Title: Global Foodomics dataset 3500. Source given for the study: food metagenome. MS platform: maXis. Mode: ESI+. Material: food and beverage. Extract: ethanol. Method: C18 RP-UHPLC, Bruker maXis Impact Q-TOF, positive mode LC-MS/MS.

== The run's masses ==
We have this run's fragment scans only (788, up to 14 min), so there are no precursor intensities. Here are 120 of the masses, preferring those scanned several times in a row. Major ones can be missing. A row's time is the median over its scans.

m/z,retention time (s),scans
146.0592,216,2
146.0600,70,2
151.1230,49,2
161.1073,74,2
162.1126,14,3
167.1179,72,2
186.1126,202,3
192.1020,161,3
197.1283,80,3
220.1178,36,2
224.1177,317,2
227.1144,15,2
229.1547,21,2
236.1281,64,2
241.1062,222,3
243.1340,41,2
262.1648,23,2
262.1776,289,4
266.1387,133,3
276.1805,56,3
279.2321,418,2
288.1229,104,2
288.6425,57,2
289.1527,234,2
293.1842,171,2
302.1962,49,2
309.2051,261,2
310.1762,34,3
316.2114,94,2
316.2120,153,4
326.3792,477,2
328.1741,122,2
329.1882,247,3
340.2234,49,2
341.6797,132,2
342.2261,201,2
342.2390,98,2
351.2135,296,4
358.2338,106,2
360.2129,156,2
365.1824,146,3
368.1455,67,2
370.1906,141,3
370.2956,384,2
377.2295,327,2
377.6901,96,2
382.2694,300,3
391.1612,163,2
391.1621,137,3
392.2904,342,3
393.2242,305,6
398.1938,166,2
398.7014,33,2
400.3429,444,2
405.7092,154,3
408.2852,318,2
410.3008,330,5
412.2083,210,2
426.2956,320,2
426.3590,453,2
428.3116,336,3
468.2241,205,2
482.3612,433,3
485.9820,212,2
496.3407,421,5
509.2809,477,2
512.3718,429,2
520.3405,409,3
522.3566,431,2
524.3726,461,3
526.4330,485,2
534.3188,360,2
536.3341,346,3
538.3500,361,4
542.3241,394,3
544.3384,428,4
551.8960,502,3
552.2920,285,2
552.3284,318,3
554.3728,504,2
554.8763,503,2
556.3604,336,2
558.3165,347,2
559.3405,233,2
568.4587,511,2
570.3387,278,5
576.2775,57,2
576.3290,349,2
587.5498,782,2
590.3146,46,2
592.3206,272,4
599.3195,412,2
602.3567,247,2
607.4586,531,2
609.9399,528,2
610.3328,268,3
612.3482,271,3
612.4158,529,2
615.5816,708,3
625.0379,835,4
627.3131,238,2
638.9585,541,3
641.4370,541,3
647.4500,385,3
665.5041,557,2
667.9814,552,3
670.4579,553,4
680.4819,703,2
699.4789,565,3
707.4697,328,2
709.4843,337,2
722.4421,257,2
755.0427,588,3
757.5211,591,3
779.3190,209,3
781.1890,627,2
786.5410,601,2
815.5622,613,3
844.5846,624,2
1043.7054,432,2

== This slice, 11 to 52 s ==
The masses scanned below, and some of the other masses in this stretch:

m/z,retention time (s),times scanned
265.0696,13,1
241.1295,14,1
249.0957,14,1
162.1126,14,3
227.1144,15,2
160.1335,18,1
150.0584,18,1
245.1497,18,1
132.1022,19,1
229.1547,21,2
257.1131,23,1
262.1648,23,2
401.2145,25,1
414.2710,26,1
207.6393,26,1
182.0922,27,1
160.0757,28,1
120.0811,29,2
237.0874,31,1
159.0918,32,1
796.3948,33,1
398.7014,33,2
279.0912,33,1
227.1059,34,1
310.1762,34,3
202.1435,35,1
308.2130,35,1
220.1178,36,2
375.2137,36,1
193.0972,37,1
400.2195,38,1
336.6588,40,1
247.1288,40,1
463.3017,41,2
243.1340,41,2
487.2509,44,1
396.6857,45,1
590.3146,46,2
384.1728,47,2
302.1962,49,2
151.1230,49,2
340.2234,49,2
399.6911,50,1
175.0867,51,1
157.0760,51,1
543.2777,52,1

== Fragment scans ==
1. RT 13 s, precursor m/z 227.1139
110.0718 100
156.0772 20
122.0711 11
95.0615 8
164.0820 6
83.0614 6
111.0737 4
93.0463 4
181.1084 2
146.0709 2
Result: Carnosine, C9H14N4O3, [M+H]+, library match (level 2). SMILES NCCC(O)=NC(Cc1cnc[nH]1)C(=O)O. Belongs to Organic acids and derivatives / Peptidomimetics.

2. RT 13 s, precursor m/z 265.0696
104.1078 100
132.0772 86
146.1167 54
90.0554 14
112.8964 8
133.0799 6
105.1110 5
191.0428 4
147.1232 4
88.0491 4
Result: Appears at about the same time as scan 1, and the two masses fit one molecule, C9H14N4O3, as [M+H]+ there and [M+K]+ here. That would make the ion C9H14KN4O3+.

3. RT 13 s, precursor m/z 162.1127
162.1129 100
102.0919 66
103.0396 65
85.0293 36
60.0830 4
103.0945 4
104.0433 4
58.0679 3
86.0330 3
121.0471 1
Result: Ion formula C7H16NO3+; adduct and structure open. (p = 1.00)

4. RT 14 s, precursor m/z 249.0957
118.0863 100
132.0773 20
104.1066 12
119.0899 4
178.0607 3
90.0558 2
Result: Comes out with scan 1, and the two masses fit one molecule, C9H14N4O3, as [M+H]+ there and [M+Na]+ here. [M+Na]+ of C9H14N4O3, probably Carnosine, NCCC(=O)NC(Cc1cnc[nH]1)C(=O)O. (p = 0.79) Likely class: Peptidomimetics. This ion alone may not settle the call.

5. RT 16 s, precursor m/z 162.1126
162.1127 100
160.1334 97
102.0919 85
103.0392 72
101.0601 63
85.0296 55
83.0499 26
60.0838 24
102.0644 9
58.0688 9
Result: Precursor loses C3H9N to 103.0392, C2H4O2 to 102.0919. Ion formula C7H16NO3+; adduct and structure open. (p = 1.00) Likely class: Organonitrogen compounds.

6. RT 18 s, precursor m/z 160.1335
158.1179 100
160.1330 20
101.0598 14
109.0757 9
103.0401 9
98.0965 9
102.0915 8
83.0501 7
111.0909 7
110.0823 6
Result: Precursor loses C3H9N to 101.0598. Ion formula C8H18NO2+; adduct and structure open.

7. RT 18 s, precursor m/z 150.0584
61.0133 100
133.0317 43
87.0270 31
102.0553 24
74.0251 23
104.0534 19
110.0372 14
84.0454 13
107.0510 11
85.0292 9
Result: Precursor loses NH3 to 133.0317, CH2O2 to 104.0534, CH4S to 102.0553. Ion formula C5H12NO2S+; adduct and structure open. A better scan would help confirm this.

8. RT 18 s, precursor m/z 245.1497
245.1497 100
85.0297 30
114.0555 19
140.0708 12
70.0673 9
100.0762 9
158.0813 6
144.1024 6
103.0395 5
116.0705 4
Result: Ion formula C11H21N2O4+; adduct and structure open. (p = 0.98)

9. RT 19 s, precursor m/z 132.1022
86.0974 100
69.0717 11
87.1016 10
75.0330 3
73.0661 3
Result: Precursor loses CH2O2 to 86.0974. [M+H]+ of C6H13NO2; a weak lead is Leucine, CC(C)CC(N)C(=O)O or something close to it. (p = 0.56) Likely class: Carboxylic acids and derivatives.

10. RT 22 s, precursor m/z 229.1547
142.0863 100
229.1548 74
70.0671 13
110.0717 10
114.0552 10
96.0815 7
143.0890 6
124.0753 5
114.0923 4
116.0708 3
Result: Tentatively Tmap, CC(C(=O)N1CCCC1C(=O)[O-])[N+](C)(C)C (C11H21N2O3, [M]+). (p = 0.68).
Chance of each structure: Tmap, CC(C(=O)N1CCCC1C(=O)[O-])[N+](C)(C)C as [M]+: 0.68; C[N+](C)(C)CCC(=O)N1CCCC1C(=O)O as [M]+ (in silico): 0.03; other: 0.29

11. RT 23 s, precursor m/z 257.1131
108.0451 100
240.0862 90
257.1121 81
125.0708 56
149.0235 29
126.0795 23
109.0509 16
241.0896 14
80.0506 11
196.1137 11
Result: Precursor loses NH3 to 240.0862, C5H8O4 to 125.0708. By mass alone: 108.0451 C6H6NO+, 80.0506 C5H6N+. Candidate ion formulas, none certain: C11H17N2O5+ 0.95. Top candidate: [M+H]+ of C11H16N2O5. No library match.

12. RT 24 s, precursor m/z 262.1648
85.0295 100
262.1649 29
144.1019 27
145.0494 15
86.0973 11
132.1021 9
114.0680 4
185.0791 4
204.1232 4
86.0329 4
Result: Level 3: CAR 5:0;O | C12H23NO5 | [M+H]+.

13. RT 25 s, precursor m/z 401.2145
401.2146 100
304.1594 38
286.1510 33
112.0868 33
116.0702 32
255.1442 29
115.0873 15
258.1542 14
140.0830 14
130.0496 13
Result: Likely formula C16H28N6O6 ([M+H]+, ion C16H29N6O6+). (p = 0.95) Likely class: Polypeptides.

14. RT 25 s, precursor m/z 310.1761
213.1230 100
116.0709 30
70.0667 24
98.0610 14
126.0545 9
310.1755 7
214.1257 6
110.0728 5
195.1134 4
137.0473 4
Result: [M+H]+ of C15H23N3O4; probably Pro-Pro-Pro, O=C(O)C1CCCN1C(=O)C1CCCN1C(=O)C1CCCN1 or a near isomer. (p = 0.76) Likely class: Polypeptides.

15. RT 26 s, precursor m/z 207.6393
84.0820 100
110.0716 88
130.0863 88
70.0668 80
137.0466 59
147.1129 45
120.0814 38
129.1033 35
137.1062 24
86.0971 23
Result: No formula scored well. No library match.

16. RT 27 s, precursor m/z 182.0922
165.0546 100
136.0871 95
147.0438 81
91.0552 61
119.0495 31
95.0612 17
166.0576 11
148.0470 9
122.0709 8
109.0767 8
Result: Precursor loses CH2O2 to 136.0871. Best ion formula, uncertain: C8H12N3O2+.

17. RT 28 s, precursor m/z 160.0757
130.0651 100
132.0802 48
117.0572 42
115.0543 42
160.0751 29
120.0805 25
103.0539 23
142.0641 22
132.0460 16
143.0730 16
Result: Precursor loses CO to 132.0802, CH2O to 130.0651, CH3NO to 115.0543. [M+H]+ of C10H9NO; a weak lead is quinolin-4-ylmethanol, OCc1ccnc2ccccc12 or something close to it. (p = 0.52). Likely class: Quinolines and derivatives.
Chance of each structure for C10H9NO [M+H]+: quinolin-4-ylmethanol, OCc1ccnc2ccccc12: 0.35; other: 0.65

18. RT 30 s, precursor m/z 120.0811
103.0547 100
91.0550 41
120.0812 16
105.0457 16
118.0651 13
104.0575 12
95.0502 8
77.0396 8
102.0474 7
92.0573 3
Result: Ion formula C8H10N+; adduct and structure open. (p = 1.00)

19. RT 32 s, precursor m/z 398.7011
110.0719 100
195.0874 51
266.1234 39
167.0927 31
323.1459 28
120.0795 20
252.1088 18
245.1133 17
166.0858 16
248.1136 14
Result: No formula scored well. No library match.

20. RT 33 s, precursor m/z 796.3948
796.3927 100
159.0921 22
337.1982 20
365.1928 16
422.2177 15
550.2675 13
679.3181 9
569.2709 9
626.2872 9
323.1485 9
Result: By mass alone: 159.0921 C10H11N2+. No formula scored well. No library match.

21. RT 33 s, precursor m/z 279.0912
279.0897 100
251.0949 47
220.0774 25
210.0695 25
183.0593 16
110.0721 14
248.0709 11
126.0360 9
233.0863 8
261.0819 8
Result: Precursor loses H2O to 261.0819, CH2O2 to 233.0863. No formula scored well. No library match.

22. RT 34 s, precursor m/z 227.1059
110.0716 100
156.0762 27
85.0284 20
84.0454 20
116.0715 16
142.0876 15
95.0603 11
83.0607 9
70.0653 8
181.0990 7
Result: By mass alone: 142.0876 C7H12NO2+, 95.0603 C5H7N2+, 85.0284 C4H5O2+, 83.0607 C4H7N2+, 70.0653 C4H8N+. No formula scored well. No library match.

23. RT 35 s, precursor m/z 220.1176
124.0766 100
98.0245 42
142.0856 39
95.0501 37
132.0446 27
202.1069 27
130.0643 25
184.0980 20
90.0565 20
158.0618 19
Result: C9H17NO5, seen as [M+H]+; assigned to pantothenic acid, CC(C)(CO)C(O)C(=O)NCCC(=O)O. (p = 0.91). Likely class: Organooxygen compounds.
Chance of each structure for C9H17NO5 [M+H]+: pantothenic acid, CC(C)(CO)C(O)C(=O)NCCC(=O)O: 0.91; other: 0.09

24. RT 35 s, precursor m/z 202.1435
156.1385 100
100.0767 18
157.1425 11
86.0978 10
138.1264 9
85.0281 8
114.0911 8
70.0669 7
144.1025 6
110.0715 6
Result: Precursor loses CH2O2 to 156.1385. Likely formula C10H19NO3 ([M+H]+, ion C10H20NO3+). (p = 0.83). Likely class: Carboxylic acids and derivatives. A better scan would help confirm this.
Chance of each structure for C10H19NO3 [M+H]+: CC(=O)C(C)NC(CC(C)C)C(=O)O (in silico): 0.14; 4-methyl-2-(2-oxobutylamino)pentanoic acid, CCC(=O)CNC(CC(C)C)C(=O)O: 0.05; other: 0.81

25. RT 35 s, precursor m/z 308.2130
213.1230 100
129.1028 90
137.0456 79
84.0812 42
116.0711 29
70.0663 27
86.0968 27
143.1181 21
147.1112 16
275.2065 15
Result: By mass alone: 86.0968 C5H12N+, 84.0812 C5H10N+, 70.0663 C4H8N+. No formula scored well. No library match.

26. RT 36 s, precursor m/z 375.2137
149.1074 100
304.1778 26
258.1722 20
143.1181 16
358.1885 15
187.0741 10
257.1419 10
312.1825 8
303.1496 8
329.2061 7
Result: Precursor loses NH3 to 358.1885. Best ion formula, uncertain: C18H27N6O3+. (p = 0.84)

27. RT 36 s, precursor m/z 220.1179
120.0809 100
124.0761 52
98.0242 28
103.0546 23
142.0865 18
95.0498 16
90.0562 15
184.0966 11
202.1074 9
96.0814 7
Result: Precursor loses 2 H2O to 184.0966. [M+H]+ of C9H17NO5, probably pantothenic acid, CC(C)(CO)C(O)C(=O)NCCC(=O)O. (p = 0.88).
Chance of each structure for C9H17NO5 [M+H]+: pantothenic acid, CC(C)(CO)C(O)C(=O)NCCC(=O)O: 0.88; other: 0.12

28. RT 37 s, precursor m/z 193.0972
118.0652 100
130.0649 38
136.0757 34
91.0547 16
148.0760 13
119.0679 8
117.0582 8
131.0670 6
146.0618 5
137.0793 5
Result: Precursor loses CH3NO to 148.0760, C2H5NO2 to 118.0652. [M+H]+ of C10H12N2O2, probably N-(2-acetylphenyl)-2-aminoacetamide, CC(=O)c1ccccc1NC(=O)CN. (p = 0.77).
Chance of each structure for C10H12N2O2 [M+H]+: N-(2-acetylphenyl)-2-aminoacetamide, CC(=O)c1ccccc1NC(=O)CN: 0.77; other: 0.23

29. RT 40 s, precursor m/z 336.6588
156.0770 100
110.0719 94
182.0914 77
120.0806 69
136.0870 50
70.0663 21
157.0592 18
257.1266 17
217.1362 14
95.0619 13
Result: By mass alone: 136.0870 C7H10N3+, 120.0806 C8H10N+, 70.0663 C4H8N+. No formula scored well. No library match.

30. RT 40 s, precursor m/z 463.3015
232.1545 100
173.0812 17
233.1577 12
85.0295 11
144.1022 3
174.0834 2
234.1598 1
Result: Ion formula C22H43N2O8+; adduct and structure open. (p = 0.97)

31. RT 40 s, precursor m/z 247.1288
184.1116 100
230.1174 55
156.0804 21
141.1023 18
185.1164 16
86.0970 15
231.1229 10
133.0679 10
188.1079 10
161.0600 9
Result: Ion formula C10H19N2O5+; adduct and structure open. Much of the strong signal is not assigned to this ion.

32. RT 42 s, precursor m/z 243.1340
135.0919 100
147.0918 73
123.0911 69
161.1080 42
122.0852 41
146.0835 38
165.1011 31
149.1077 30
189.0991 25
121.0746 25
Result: Ion formula C11H19N2O4+; adduct and structure open. (p = 0.99) Likely class: Diazines.

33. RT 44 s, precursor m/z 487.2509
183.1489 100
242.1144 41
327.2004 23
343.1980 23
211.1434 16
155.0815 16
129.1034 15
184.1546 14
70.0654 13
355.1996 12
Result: By mass alone: 129.1034 C6H13N2O+, 70.0654 C4H8N+. No formula scored well. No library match.

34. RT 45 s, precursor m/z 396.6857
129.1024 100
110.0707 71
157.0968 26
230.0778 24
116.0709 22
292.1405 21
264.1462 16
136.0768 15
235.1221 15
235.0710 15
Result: By mass alone: 136.0768 C8H10NO+, 116.0709 C5H10NO2+, 110.0707 C5H8N3+. No formula scored well. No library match.

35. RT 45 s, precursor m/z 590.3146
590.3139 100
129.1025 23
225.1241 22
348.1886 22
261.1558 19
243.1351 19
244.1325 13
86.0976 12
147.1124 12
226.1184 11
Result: By mass alone: 147.1124 C6H15N2O2+, 86.0976 C5H12N+. Candidate ion formulas, none certain: C27H48N3O9S+ 0.10. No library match.

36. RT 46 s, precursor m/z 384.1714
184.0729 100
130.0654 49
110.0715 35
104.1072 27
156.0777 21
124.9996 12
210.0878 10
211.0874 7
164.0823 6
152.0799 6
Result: By mass alone: 130.0654 C9H8N+, 104.1072 C5H14NO+. No formula scored well. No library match.

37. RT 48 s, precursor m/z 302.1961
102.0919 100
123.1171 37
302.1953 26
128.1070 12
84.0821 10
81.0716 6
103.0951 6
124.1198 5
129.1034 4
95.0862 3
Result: Tentatively CC1(C)CC(OC(=O)CCC(=O)O)CC(C)(C)N1CCO (C15H27NO5, [M+H]+). (p = 0.65).
Chance of each structure for C15H27NO5 [M+H]+: CC1(C)CC(OC(=O)CCC(=O)O)CC(C)(C)N1CCO: 0.65; CC1(C)CC(O)CC(C)(C)N1CCOC(=O)CCC(=O)O: 0.05; CCON1C(C)(C)CC(OC(=O)CCC(=O)O)CC1(C)C: 0.04; CC(O)N1C(C)(C)CC(OC(=O)CCC(=O)O)CC1(C)C: 0.03; other: 0.23

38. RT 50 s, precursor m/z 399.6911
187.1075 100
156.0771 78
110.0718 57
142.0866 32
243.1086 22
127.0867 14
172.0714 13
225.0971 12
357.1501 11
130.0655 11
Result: By mass alone: 172.0714 C6H10N3O3+, 130.0655 C9H8N+. No formula scored well. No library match.

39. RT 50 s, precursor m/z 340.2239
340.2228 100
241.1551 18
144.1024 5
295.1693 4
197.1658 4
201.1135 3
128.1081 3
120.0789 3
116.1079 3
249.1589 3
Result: Best ion formula, uncertain: C17H30N3O4+. (p = 0.76)

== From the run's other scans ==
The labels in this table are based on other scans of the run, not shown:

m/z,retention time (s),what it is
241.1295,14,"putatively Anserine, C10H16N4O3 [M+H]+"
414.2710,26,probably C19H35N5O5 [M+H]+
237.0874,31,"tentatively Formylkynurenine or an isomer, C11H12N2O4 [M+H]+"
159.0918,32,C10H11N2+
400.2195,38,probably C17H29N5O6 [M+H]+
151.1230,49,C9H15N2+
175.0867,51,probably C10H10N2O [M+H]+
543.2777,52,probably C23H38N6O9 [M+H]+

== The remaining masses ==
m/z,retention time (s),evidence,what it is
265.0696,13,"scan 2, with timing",probably [M+K]+ of the molecule that gives 227.1144 (putatively Carnosine)
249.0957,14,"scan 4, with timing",probably [M+Na]+ of the molecule that gives 227.1144 (putatively Carnosine)
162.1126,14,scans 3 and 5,C7H16NO3+
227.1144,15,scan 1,"putatively Carnosine, C9H14N4O3 [M+H]+"
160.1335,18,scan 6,probably C8H18NO2+
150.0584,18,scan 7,probably C5H12NO2S+
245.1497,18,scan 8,C11H21N2O4+
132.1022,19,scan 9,"tentatively Leucine or an isomer, C6H13NO2 [M+H]+"
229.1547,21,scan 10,"tentatively Tmap, C11H21N2O3 [M]+"
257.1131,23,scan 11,not assigned
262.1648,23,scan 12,"CAR 5:0;O, C12H23NO5 [M+H]+"
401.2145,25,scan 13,probably C16H28N6O6 [M+H]+
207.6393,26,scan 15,not assigned
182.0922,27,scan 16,tentatively C8H12N3O2+
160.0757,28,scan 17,"tentatively quinolin-4-ylmethanol or an isomer, C10H9NO [M+H]+"
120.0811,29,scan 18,C8H10N+
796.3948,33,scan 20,not assigned
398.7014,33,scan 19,not assigned
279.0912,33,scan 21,not assigned
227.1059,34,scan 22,not assigned
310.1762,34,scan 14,"likely Pro-Pro-Pro or an isomer, C15H23N3O4 [M+H]+"
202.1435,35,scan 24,probably C10H19NO3 [M+H]+
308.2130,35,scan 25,not assigned
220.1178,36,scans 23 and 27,"pantothenic acid, C9H17NO5 [M+H]+"
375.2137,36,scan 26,tentatively C18H27N6O3+
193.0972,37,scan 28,"likely N-(2-acetylphenyl)-2-aminoacetamide, C10H12N2O2 [M+H]+"
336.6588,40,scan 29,not assigned
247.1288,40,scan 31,probably C10H19N2O5+ (the spectrum may be mixed)
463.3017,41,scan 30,C22H43N2O8+
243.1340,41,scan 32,C11H19N2O4+
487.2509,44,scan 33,not assigned
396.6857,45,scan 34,not assigned
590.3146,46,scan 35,not assigned
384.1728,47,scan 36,not assigned
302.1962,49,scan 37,"tentatively CC1(C)CC(OC(=O)CCC(=O)O)CC(C)(C)N1CCO, C15H27NO5 [M+H]+, usually a lab contaminant"
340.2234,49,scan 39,tentatively C17H30N3O4+
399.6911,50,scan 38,not assigned
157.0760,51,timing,probably [M+H-H2O]+ of the molecule that gives 175.0867 (C10H10N2O)

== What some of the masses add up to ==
- At 15 s, 3 masses probably come from one molecule, putatively Carnosine (C9H14N4O3): 227.1144 [M+H]+, 249.0957 [M+Na]+ and 265.0696 [M+K]+.
- At 51 s, 2 masses probably come from one molecule, C10H10N2O: 175.0867 [M+H]+ and 157.0760 [M+H-H2O]+.